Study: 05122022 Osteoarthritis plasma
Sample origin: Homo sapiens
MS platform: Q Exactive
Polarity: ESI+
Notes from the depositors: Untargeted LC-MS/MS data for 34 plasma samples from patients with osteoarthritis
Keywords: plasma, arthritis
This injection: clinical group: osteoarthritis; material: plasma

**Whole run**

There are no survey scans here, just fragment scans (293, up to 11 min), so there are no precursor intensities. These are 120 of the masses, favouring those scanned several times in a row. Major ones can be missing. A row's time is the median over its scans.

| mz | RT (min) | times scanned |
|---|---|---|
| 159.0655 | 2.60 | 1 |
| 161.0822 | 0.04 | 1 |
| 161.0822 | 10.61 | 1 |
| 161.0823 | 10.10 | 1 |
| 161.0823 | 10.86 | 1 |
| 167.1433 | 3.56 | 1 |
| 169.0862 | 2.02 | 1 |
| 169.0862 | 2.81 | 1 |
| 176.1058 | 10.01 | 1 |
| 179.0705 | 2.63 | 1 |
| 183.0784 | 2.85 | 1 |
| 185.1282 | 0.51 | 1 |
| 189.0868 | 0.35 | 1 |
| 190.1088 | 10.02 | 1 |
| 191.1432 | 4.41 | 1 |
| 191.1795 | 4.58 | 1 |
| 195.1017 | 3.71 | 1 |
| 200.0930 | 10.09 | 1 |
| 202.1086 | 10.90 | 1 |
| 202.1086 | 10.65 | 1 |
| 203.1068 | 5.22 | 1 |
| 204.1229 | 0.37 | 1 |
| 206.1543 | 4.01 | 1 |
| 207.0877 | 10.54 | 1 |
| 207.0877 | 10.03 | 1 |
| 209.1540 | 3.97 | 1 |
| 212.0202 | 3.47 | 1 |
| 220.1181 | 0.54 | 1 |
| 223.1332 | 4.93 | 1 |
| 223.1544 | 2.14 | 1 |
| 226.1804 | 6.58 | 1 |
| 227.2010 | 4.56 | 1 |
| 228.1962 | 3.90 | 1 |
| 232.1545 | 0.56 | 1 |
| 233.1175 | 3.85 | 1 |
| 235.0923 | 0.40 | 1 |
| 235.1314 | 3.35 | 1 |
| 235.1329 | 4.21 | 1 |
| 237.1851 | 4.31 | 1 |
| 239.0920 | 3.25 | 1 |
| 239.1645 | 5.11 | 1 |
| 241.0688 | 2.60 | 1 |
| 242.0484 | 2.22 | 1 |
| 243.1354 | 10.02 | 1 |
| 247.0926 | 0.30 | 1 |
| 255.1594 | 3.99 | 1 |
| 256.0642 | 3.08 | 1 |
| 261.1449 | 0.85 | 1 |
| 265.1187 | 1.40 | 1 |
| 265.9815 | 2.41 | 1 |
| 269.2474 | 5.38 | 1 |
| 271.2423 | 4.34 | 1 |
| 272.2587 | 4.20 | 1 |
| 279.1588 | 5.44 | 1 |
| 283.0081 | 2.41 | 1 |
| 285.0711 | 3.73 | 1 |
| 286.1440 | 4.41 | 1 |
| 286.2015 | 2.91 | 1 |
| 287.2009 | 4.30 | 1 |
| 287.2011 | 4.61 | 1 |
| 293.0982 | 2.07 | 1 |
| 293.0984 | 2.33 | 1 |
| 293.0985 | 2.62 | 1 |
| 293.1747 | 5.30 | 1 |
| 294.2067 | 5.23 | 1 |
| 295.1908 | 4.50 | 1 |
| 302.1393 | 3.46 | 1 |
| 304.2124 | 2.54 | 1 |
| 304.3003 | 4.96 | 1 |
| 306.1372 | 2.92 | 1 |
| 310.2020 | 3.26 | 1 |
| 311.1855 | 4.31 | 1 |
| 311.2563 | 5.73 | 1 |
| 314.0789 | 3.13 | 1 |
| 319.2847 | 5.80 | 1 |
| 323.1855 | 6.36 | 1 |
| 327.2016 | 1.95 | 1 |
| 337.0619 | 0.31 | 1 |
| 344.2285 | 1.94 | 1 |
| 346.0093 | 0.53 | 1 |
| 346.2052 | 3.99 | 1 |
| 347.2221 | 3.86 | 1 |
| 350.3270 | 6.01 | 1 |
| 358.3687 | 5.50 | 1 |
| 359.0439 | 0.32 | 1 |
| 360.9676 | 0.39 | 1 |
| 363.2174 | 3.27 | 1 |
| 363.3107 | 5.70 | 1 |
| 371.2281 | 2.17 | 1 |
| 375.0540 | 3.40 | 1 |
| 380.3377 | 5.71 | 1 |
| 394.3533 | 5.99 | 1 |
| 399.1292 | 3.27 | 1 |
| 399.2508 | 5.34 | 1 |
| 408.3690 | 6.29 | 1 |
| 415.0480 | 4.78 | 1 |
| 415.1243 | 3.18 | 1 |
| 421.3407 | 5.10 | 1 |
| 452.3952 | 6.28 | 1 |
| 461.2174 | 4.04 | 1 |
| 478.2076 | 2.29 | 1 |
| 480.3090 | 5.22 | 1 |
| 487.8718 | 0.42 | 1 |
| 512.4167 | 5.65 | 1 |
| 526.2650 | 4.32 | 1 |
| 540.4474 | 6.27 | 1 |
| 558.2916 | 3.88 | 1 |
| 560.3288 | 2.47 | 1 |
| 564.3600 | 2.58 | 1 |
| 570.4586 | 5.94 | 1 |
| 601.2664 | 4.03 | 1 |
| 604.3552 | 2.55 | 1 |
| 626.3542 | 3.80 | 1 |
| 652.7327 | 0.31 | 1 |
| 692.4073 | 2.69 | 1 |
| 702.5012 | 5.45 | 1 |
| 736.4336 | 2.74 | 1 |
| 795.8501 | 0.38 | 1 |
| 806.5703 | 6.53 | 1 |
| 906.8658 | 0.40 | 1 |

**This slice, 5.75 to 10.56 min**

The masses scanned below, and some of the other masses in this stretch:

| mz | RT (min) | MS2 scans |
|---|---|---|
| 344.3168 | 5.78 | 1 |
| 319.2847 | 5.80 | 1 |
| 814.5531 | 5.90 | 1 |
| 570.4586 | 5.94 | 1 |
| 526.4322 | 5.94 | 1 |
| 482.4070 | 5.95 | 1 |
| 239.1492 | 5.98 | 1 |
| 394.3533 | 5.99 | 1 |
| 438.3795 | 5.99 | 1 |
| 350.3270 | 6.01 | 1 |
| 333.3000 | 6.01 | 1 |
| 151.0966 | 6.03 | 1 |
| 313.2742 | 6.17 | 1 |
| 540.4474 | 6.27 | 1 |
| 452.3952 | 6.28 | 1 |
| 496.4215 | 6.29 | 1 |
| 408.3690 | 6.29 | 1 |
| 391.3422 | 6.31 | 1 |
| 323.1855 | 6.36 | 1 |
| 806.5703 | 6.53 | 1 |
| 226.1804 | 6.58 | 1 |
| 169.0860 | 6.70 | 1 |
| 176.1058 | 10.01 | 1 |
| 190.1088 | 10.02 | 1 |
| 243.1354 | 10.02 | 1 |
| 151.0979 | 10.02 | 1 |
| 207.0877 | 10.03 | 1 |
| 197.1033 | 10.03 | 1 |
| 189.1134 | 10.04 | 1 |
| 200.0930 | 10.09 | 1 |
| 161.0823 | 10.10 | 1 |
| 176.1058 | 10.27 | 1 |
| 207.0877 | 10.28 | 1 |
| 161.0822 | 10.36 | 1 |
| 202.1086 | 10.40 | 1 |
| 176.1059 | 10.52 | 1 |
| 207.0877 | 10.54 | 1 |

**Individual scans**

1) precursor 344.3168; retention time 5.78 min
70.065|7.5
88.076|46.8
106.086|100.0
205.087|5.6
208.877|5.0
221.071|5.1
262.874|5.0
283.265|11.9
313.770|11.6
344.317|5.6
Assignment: Tentatively N,N-bis(2-hydroxyethyl)hexadecanamide, CCCCCCCCCCCCCCCC(=O)N(CCO)CCO or a related isomer (C20H41NO3, [M+H]+). Estimated probability 0.63. Class: Fatty Acyls. A better scan would help confirm this.
Peak assignments: 70.065 = C4H8N+; 88.076 = C4H10NO+; 106.086 = C4H12NO2+; 344.317 = precursor

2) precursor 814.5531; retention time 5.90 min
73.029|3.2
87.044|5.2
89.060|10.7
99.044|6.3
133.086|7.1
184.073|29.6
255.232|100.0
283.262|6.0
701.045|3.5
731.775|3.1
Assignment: Fragments with one fitting formula: 133.086 C6H13O3+, 99.044 C5H7O2+, 89.060 C4H9O2+, 87.044 C4H7O2+.

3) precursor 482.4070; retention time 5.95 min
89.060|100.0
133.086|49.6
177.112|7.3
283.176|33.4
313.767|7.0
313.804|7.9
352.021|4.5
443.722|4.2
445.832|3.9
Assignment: Ion C25H56NO7+, likely [M+NH4]+ of C25H52O7; structure open. Estimated probability 0.92. Class: Organooxygen compounds.
Chance of each structure for C25H52O7 [M+NH4]+: CCCCCCCCCCCCCOCCOCCOCCOCCOCCOCCO 0.28; CCCCCCCCCCCC(C)OCCOCCOCCOCCOCCOCCO (in silico) 0.06; other 0.66
Peak assignments: 283.176 = C12H27O7+ loss of C13H29N

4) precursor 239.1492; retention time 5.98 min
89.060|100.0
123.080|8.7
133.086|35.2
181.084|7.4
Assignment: Likely pentaethylene glycol, OCCOCCOCCOCCOCCO (C10H22O6, [M+H]+). Estimated probability 0.80. Class: Organooxygen compounds.
Chance of each structure for C10H22O6 [M+H]+: pentaethylene glycol, OCCOCCOCCOCCOCCO 0.80; other 0.20
Peak assignments: 89.060 = C4H9O2+ (*CCOCCO); 123.080 = C8H11O+; 133.086 = C6H13O3+ (*CCOCCOCCO)

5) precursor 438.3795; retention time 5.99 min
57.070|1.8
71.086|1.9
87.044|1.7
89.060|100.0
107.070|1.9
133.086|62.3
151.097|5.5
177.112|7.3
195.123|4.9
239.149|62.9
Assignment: Ion C23H52NO6+, likely [M+NH4]+ of C23H48O6; structure open. Estimated probability 0.89. Class: Organooxygen compounds.
Chance of each structure for C23H48O6 [M+NH4]+: 2-[2-[2-[2-(2-tridecoxyethoxy)ethoxy]ethoxy]ethoxy]ethanol, CCCCCCCCCCCCCOCCOCCOCCOCCOCCO 0.20; CCCCCCCCCCCC(C)OCCOCCOCCOCCOCCO (in silico) 0.11; other 0.69
Peak assignments: 151.097 = C6H15O4+; 195.123 = C8H19O5+; 239.149 = C10H23O6+ loss of C13H29N

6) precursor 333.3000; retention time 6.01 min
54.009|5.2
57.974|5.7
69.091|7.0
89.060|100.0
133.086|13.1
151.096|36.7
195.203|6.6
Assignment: Tentatively 2-[2-(2-tridecoxyethoxy)ethoxy]ethanol, CCCCCCCCCCCCCOCCOCCOCCO or a related isomer (C19H40O4, [M+H]+). Estimated probability 0.62. Class: Organooxygen compounds.
Peak assignments: 151.096 = C6H15O4+ loss of C13H26

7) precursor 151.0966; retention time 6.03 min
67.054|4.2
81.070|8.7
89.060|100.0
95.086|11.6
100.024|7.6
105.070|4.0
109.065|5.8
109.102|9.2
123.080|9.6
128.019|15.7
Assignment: Likely Triethylene glycol, OCCOCCOCCO (C6H14O4, [M+H]+). Estimated probability 0.77. Class: Organooxygen compounds.
Chance of each structure for C6H14O4 [M+H]+: Triethylene glycol, OCCOCCOCCO 0.77; other 0.23
Peak assignments: 67.054 = C5H7+; 89.060 = C4H9O2+ (*CCOCCO)

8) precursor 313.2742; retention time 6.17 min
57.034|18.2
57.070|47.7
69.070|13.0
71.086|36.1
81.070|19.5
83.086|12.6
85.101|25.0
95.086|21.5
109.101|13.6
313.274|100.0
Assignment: The ion is C19H37O3+. Estimated probability 1.00. Class: Glycerolipids.
Peak assignments: 57.034 = C3H5O+; 57.070 = C4H9+; 69.070 = C5H9+; 71.086 = C5H11+; 81.070 = C6H9+; 83.086 = C6H11+; 85.101 = C6H13+; 95.086 = C7H11+; 109.101 = C8H13+; 313.274 = precursor

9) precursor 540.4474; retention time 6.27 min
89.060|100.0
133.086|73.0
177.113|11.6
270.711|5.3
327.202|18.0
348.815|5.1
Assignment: Tentatively CCCCCCCCCCCCCCOCCOCCOCCOCCOCCOCCOCCO or a related isomer (C28H58O8, [M+NH4]+). Estimated probability 0.60. Class: Organooxygen compounds.
Peak assignments: 327.202 = C14H31O8+

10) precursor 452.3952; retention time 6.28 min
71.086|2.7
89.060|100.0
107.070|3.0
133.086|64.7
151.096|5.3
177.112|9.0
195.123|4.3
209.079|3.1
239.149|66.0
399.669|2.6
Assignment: Likely CCCCCCCCCCCCCCOCCOCCOCCOCCOCCO or a close isomer (C24H50O6, [M+NH4]+). Estimated probability 0.75. Class: Organooxygen compounds.
Peak assignments: 151.096 = C6H15O4+; 195.123 = C8H19O5+; 239.149 = C10H23O6+

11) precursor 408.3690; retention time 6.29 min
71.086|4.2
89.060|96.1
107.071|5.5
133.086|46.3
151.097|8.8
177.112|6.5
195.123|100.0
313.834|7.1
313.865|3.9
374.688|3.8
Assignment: Tentatively 2-[2-[2-(2-tetradecoxyethoxy)ethoxy]ethoxy]ethanol, CCCCCCCCCCCCCCOCCOCCOCCOCCO or a related isomer (C22H46O5, [M+NH4]+). Estimated probability 0.64. Class: Organooxygen compounds.
Peak assignments: 71.086 = C5H11+; 107.071 = C4H11O3+; 151.097 = C6H15O4+; 195.123 = C8H19O5+

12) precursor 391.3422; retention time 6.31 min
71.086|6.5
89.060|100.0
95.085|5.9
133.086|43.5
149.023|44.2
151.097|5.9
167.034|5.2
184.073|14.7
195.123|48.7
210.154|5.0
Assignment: Comes out with scan 11, and the two masses fit one molecule, C22H46O5, as [M+NH4]+ there and [M+H]+ here. Tentatively 2-[2-[2-(2-tetradecoxyethoxy)ethoxy]ethoxy]ethanol, CCCCCCCCCCCCCCOCCOCCOCCOCCO or a related isomer (C22H46O5, [M+H]+). Estimated probability 0.69. Class: Organooxygen compounds.
Peak assignments: 71.086 = C5H11+; 95.085 = C7H11+; 151.097 = C6H15O4+; 195.123 = C8H19O5+ loss of C14H28

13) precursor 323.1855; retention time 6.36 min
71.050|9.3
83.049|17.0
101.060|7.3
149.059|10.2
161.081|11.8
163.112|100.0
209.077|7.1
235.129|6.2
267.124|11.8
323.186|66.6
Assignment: Best ion formula, uncertain: C18H27O5+. Estimated probability 0.60.
Chance of each structure for C18H26O5 [M+H]+: CC(C)(C)c1cc(CCC(=O)OCC2(CO)COC2)ccc1O (in silico) 0.14; other 0.86
Peak assignments: 71.050 = C4H7O+; 83.049 = C5H7O+; 101.060 = C5H9O2+; 149.059 = C9H9O2+ loss of C9H18O3; 161.081 = C7H13O4+ loss of C11H14O; 163.112 = C11H15O+ loss of C7H12O4; 267.124 = C14H19O5+ loss of C4H8; 323.186 = precursor

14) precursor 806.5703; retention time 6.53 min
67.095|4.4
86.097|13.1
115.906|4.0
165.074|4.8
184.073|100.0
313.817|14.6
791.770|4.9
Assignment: phosphatidylcholine; PC 38:6; C46H80NO8P; [M+H]+.
Peak assignments: 86.097 = C5H12N+; 184.073 = C5H15NO4P+

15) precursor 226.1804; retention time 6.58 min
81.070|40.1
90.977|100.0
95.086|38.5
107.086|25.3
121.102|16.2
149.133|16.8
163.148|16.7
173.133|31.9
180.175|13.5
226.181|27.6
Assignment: The ion is C13H24NO2+. Estimated probability 1.00.
Peak assignments: 81.070 = C6H9+ loss of C7H15NO2; 95.086 = C7H11+ loss of C6H13NO2; 107.086 = C8H11+ loss of C5H13NO2; 121.102 = C9H13+ loss of C4H11NO2; 149.133 = C11H17+ loss of C2H7NO2; 163.148 = C12H19+ loss of CH5NO2; 173.133 = C13H17+ loss of 2 H2O + NH3; 180.175 = C12H22N+ loss of CH2O2; 226.181 = precursor

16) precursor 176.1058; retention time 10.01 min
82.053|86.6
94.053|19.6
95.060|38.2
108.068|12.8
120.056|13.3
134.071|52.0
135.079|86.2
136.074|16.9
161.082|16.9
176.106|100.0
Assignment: Fragments with one fitting formula: 161.082 C8H9N4+, 134.071 C7H8N3+, 120.056 C6H6N3+.

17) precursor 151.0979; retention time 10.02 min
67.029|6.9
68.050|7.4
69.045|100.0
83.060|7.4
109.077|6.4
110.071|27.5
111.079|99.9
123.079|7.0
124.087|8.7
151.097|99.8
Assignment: The ion is C7H11N4+. Estimated probability 1.00.
Peak assignments: 67.029 = C3H3N2+ loss of C4H8N2; 68.050 = C4H6N+ loss of C3H5N3; 69.045 = C3H5N2+ loss of C4H6N2; 83.060 = C4H7N2+ loss of C3H4N2; 109.077 = C6H9N2+ loss of CH2N2; 110.071 = C5H8N3+ loss of C2H3N; 124.087 = C6H10N3+ loss of HCN; 151.097 = precursor

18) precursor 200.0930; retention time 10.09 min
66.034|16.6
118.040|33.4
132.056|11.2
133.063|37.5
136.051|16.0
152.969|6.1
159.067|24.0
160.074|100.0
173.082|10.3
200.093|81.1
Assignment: Ion C10H10N5+, likely [M+H]+ of C10H9N5; structure open. Estimated probability 0.83.
Peak assignments: 66.034 = C4H4N+ loss of C6H6N4; 118.040 = C6H4N3+ loss of C4H6N2; 132.056 = C7H6N3+ loss of C3H4N2; 133.063 = C7H7N3+•; 159.067 = C8H7N4+ loss of C2H3N; 160.074 = C8H8N4+•; 173.082 = C9H9N4+ loss of HCN; 200.093 = precursor

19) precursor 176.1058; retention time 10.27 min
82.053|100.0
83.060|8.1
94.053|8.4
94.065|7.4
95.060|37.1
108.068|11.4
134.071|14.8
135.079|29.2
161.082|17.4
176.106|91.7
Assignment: Fragments with one fitting formula: 134.071 C7H8N3+, 94.065 C6H8N+.

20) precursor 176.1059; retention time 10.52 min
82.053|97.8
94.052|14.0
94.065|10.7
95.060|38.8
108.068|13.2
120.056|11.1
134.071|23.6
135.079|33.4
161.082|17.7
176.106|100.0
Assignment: Fragments with one fitting formula: 161.082 C8H9N4+, 134.071 C7H8N3+, 120.056 C6H6N3+, 94.065 C6H8N+.

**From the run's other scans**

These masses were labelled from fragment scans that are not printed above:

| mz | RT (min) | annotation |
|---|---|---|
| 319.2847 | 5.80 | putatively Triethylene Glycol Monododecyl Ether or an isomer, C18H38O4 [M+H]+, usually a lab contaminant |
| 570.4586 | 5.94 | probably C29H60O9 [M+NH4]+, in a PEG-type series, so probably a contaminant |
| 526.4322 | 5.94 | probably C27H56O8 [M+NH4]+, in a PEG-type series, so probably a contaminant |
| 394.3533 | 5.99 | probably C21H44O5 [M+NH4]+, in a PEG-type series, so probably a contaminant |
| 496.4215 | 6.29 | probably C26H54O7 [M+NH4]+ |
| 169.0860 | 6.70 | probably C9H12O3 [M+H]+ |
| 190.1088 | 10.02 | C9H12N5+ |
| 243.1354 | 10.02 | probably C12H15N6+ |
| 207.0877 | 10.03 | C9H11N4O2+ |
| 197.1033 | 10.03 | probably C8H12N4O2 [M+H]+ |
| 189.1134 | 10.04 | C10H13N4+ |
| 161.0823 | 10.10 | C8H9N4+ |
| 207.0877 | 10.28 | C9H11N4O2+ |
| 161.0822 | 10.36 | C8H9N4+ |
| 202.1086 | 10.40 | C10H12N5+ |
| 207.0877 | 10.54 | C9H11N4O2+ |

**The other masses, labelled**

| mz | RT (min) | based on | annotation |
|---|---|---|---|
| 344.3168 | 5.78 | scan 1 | tentatively N,N-bis(2-hydroxyethyl)hexadecanamide or an isomer, C20H41NO3 [M+H]+, usually a lab contaminant |
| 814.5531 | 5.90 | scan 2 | unknown |
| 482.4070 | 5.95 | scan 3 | probably C25H52O7 [M+NH4]+, in a PEG-type series, so probably a contaminant |
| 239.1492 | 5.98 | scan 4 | likely pentaethylene glycol, C10H22O6 [M+H]+, usually a lab contaminant |
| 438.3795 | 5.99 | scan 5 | probably C23H48O6 [M+NH4]+, in a PEG-type series, so probably a contaminant |
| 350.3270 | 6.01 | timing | probably [M+NH4]+ of the molecule that gives 333.3000 (tentatively 2-[2-(2-tridecoxyethoxy)ethoxy]ethanol or an isomer), usually a lab contaminant |
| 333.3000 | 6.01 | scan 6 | tentatively 2-[2-(2-tridecoxyethoxy)ethoxy]ethanol or an isomer, C19H40O4 [M+H]+, usually a lab contaminant |
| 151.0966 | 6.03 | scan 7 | likely Triethylene glycol, C6H14O4 [M+H]+, usually a lab contaminant |
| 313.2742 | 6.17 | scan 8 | C19H37O3+ |
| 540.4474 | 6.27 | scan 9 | tentatively CCCCCCCCCCCCCCOCCOCCOCCOCCOCCOCCOCCO or an isomer, C28H58O8 [M+NH4]+, usually a lab contaminant |
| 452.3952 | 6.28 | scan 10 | likely CCCCCCCCCCCCCCOCCOCCOCCOCCOCCO or an isomer, C24H50O6 [M+NH4]+, usually a lab contaminant |
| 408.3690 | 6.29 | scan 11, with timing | probably [M+NH4]+ of the molecule that gives 391.3422 (C22H46O5), usually a lab contaminant |
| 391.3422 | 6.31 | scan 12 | tentatively 2-[2-[2-(2-tetradecoxyethoxy)ethoxy]ethoxy]ethanol or an isomer, C22H46O5 [M+H]+, usually a lab contaminant |
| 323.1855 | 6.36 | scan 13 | tentatively C18H27O5+ |
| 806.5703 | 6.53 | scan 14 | PC 38:6, C46H80NO8P [M+H]+ |
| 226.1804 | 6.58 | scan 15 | C13H24NO2+ |
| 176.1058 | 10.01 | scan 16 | unknown |
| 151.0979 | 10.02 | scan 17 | C7H11N4+ |
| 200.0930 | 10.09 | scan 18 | probably C10H9N5 [M+H]+ |
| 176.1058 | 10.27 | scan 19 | unknown |
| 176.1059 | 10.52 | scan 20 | unknown |

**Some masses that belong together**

- At 6.01 min, 2 masses probably come from one molecule, tentatively 2-[2-(2-tridecoxyethoxy)ethoxy]ethanol or an isomer (C19H40O4), usually a lab contaminant: 333.3000 [M+H]+ and 350.3270 [M+NH4]+.
- At 6.31 min, 2 masses probably come from one molecule, tentatively 2-[2-[2-(2-tetradecoxyethoxy)ethoxy]ethoxy]ethanol or an isomer (C22H46O5), usually a lab contaminant: 391.3422 [M+H]+ and 408.3690 [M+NH4]+.